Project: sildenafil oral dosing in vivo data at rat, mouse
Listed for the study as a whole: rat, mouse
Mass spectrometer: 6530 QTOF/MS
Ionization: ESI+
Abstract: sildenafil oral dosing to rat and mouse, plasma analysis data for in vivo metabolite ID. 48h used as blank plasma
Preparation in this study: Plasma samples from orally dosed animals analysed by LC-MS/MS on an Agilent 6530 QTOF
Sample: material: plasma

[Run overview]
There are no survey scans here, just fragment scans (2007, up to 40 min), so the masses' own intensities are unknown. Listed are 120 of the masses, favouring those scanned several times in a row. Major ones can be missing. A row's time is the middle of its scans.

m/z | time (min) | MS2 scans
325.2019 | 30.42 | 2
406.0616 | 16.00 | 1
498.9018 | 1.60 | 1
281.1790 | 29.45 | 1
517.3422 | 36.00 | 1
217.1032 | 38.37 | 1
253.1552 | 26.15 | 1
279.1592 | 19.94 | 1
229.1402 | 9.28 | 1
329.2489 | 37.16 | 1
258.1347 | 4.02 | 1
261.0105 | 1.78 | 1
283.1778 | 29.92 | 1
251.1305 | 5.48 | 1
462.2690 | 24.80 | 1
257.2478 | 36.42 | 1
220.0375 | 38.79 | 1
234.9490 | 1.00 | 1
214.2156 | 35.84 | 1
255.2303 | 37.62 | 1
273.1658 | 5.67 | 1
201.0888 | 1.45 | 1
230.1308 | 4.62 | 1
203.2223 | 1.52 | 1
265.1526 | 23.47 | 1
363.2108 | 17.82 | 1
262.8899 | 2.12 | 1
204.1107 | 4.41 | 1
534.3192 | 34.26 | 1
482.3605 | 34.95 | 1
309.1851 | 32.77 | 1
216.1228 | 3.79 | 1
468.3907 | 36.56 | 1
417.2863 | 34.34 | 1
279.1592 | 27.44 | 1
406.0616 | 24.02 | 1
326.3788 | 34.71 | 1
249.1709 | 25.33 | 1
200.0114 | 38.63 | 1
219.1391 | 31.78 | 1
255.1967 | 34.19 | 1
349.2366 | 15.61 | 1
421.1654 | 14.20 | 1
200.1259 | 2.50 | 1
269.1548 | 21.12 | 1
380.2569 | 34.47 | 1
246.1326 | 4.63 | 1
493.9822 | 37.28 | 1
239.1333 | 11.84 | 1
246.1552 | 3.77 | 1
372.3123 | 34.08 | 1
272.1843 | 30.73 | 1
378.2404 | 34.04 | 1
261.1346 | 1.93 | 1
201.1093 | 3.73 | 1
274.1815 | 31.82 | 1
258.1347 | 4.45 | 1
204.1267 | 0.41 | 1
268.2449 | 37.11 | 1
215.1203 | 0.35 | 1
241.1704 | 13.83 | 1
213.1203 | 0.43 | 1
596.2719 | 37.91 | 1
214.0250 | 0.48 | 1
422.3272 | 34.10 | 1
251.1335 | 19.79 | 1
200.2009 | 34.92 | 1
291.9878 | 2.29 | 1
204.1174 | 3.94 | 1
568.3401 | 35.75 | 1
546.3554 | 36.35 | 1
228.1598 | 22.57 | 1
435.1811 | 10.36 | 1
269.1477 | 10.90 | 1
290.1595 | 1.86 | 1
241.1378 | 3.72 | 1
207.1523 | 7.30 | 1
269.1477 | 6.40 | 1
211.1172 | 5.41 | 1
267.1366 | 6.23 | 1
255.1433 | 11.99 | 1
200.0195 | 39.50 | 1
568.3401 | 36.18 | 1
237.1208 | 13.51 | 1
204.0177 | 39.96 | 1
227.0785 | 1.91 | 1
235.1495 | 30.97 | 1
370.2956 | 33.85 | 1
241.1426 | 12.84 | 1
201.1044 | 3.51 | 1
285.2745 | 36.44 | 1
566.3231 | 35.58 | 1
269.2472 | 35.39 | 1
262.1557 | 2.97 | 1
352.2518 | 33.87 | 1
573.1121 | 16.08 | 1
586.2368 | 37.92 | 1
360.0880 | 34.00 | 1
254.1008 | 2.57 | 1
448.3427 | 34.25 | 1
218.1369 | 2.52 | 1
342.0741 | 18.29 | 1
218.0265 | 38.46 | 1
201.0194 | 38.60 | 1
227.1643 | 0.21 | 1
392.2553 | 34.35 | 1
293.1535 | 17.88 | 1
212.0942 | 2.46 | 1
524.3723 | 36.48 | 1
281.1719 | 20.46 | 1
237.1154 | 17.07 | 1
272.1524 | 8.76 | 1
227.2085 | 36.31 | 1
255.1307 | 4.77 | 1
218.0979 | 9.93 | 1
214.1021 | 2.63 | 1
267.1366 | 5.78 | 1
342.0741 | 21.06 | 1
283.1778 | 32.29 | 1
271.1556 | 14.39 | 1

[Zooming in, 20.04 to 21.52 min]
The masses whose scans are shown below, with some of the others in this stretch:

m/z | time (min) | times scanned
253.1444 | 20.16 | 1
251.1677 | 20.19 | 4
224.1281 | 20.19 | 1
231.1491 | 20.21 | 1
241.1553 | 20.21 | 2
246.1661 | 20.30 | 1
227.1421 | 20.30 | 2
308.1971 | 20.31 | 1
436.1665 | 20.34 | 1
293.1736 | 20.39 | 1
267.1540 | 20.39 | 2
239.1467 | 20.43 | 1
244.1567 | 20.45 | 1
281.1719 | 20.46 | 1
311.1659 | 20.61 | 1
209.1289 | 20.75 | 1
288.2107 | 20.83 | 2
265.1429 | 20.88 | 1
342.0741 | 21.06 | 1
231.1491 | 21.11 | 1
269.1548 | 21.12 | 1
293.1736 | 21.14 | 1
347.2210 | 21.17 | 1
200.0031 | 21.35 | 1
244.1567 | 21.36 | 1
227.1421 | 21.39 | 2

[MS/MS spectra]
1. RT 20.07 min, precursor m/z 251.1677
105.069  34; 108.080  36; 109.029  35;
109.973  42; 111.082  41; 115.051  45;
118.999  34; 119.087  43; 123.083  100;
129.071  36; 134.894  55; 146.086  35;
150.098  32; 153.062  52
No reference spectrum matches. No confident formula.

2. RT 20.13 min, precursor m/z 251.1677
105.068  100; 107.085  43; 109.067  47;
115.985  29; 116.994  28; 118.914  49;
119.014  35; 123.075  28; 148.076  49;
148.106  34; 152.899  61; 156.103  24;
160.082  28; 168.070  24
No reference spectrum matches. No confident formula.

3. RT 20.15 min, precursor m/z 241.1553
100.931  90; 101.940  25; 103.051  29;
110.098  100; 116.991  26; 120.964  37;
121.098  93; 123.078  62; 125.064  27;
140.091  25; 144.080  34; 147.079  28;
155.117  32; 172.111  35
Best ion formula, uncertain: C12H21N2O3+. A better scan would help confirm this. Much of the strong signal is not assigned to this ion.

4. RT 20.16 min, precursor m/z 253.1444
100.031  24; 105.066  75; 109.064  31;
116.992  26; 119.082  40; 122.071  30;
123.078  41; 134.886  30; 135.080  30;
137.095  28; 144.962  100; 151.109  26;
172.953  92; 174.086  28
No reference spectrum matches. No confident formula. Low-mass fragments fit 122.071 C6H8N3+, 119.082 C4H11N2O2+, 105.066 C3H9N2O2+.

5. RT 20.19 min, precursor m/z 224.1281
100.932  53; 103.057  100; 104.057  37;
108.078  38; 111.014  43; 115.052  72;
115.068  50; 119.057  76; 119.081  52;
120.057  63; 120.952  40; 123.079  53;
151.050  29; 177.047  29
Best ion formula, uncertain: C12H18NO3+. Much of the strong signal is not assigned to this ion.

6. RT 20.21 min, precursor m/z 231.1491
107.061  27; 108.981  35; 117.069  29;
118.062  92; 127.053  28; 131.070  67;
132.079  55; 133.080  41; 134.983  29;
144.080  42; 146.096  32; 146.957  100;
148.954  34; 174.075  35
Best ion formula, uncertain: C14H19N2O+. Much of the strong signal is not assigned to this ion.

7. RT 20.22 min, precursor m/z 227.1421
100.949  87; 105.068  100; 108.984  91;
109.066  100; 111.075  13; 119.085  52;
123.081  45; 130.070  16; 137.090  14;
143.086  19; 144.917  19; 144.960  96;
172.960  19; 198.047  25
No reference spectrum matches. No confident formula. Low-mass fragments fit 143.086 C11H11+, 119.085 C9H11+.

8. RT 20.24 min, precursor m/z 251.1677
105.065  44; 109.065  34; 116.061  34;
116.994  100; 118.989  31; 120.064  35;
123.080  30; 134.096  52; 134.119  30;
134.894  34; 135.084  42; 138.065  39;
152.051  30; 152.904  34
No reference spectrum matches. No confident formula.

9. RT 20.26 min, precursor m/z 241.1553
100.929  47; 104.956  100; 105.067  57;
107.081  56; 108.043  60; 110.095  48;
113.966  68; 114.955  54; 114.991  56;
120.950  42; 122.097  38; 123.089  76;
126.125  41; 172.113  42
Best ion formula, uncertain: C12H21N2O3+. A better scan would help confirm this. Much of the strong signal is not assigned to this ion.

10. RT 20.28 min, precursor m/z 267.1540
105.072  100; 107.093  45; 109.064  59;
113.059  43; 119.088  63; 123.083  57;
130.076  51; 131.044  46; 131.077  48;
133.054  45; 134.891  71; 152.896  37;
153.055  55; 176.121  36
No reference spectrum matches. No confident formula.

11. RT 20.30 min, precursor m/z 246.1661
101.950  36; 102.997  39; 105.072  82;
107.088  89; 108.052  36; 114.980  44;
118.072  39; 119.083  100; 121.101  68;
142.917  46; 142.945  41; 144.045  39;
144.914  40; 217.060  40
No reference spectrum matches. No confident formula.

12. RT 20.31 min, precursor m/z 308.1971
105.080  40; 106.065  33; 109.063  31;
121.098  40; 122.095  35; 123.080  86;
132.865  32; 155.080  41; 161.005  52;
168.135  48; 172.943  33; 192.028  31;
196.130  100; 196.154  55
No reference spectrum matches. No confident formula. Low-mass fragments fit 106.065 C7H8N+.

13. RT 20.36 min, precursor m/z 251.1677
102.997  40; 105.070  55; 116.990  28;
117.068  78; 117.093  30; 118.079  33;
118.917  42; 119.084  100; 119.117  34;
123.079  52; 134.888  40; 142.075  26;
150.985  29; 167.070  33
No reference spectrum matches. No confident formula.

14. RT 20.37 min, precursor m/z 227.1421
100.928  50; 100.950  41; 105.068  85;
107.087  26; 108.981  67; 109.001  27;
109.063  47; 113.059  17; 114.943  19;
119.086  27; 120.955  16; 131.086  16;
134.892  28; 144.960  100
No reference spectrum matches. No confident formula. Low-mass fragments fit 131.086 C10H11+, 119.086 C9H11+.

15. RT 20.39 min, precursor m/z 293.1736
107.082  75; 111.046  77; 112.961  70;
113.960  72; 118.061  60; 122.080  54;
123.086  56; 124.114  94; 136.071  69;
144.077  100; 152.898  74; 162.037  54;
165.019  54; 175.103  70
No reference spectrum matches. No confident formula. Low-mass fragments fit 107.082 C3H11N2O2+.

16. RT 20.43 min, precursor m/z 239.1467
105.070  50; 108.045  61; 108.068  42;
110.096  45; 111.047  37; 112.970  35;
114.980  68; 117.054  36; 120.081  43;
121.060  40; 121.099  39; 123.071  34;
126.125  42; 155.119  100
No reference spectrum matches. No confident formula. Low-mass fragments fit 155.119 C8H15N2O+, 110.096 C7H12N+, 105.070 C8H9+.

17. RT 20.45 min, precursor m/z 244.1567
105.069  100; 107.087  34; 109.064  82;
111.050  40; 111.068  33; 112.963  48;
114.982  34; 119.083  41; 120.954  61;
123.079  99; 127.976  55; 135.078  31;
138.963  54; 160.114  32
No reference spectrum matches. No confident formula.

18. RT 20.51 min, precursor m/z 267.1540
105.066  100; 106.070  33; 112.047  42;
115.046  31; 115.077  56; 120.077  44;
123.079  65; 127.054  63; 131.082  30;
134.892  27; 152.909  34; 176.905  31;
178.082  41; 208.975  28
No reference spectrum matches. No confident formula. Low-mass fragments fit 131.082 C5H11N2O2+, 105.066 C3H9N2O2+.

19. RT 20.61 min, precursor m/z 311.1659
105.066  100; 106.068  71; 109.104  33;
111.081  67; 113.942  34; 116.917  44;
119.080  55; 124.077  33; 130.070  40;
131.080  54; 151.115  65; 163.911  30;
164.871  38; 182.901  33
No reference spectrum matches. No confident formula. Low-mass fragments fit 111.081 C7H11O+, 105.066 C3H9N2O2+.

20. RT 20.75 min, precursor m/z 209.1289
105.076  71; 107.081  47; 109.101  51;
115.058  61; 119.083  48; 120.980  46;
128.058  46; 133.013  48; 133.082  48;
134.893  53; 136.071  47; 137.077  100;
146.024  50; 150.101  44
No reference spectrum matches. No confident formula. Low-mass fragments fit 109.101 C8H13+.

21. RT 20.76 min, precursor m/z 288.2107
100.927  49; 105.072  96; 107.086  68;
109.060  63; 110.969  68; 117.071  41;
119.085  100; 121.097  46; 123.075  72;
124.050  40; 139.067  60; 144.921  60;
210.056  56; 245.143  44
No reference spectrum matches. No confident formula.

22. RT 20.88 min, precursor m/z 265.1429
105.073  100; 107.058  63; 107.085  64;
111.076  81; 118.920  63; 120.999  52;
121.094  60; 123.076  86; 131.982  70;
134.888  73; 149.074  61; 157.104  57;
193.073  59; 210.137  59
Best ion formula, uncertain: C15H21O4+. Much of the strong signal is not assigned to this ion.

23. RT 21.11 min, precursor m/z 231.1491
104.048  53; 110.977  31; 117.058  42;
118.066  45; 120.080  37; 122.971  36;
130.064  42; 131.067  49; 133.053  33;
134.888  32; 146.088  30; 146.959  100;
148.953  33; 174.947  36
Best ion formula, uncertain: C14H19N2O+. Much of the strong signal is not assigned to this ion.

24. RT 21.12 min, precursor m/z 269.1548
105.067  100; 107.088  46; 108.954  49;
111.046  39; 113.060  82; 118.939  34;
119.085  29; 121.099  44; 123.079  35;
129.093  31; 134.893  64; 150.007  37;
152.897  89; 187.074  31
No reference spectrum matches. No confident formula. Low-mass fragments fit 119.085 C9H11+, 113.060 C6H9O2+.

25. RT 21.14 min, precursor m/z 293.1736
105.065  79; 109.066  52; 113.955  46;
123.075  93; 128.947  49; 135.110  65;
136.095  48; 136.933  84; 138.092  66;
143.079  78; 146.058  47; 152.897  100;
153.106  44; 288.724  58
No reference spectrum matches. No confident formula. Low-mass fragments fit 105.065 C3H9N2O2+.

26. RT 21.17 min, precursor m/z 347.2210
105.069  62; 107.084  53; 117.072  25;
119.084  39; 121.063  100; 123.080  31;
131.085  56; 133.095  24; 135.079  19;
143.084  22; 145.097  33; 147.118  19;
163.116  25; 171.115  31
Likely formula C21H30O4 ([M+H]+, ion C21H31O4+).

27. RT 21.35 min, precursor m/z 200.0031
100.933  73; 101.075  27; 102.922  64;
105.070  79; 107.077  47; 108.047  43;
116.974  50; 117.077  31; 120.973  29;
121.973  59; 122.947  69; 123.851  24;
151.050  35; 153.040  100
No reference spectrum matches. No confident formula.

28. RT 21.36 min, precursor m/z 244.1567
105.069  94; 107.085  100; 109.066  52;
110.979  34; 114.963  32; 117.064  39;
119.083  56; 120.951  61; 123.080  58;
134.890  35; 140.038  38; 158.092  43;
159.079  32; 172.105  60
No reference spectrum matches. No confident formula. Low-mass fragments fit 107.085 C8H11+.

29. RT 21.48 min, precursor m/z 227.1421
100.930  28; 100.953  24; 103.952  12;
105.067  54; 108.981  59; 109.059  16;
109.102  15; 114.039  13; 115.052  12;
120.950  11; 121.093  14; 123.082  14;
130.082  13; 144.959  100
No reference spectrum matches. No confident formula.

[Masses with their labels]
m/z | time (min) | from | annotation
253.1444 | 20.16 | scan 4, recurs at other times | not assigned (perhaps background, or a peak's tail)
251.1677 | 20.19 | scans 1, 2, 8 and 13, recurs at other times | not assigned (perhaps background, or a peak's tail)
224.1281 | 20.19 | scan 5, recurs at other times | tentatively C12H18NO3+ (the spectrum may be mixed) (perhaps background, or a peak's tail)
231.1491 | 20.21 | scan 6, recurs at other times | tentatively C14H19N2O+ (the spectrum may be mixed) (perhaps background, or a peak's tail)
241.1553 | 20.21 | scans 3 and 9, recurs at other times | tentatively C12H21N2O3+ (the spectrum may be mixed) (perhaps background, or a peak's tail)
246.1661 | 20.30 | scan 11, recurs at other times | not assigned (perhaps background, or a peak's tail)
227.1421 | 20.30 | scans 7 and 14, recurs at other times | not assigned (perhaps background, or a peak's tail)
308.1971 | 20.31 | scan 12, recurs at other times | not assigned (perhaps background, or a peak's tail)
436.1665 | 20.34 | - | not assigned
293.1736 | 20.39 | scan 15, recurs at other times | not assigned (perhaps background, or a peak's tail)
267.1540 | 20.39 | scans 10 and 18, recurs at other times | not assigned (perhaps background, or a peak's tail)
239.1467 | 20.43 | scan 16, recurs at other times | not assigned (perhaps background, or a peak's tail)
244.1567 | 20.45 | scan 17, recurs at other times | not assigned (perhaps background, or a peak's tail)
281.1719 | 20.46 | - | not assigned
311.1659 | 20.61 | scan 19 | not assigned
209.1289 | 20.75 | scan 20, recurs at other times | not assigned (perhaps background, or a peak's tail)
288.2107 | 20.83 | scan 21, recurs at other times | not assigned (perhaps background, or a peak's tail)
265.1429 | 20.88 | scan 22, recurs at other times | tentatively C15H21O4+ (the spectrum may be mixed) (perhaps background, or a peak's tail)
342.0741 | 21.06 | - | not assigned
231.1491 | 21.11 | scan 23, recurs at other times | tentatively C14H19N2O+ (the spectrum may be mixed) (perhaps background, or a peak's tail)
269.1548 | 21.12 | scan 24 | not assigned
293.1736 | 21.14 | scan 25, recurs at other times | not assigned (perhaps background, or a peak's tail)
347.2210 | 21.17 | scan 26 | probably C21H30O4 [M+H]+
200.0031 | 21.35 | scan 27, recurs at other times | not assigned (perhaps background, or a peak's tail)
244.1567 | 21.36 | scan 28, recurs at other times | not assigned (perhaps background, or a peak's tail)
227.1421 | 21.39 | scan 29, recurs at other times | not assigned (perhaps background, or a peak's tail)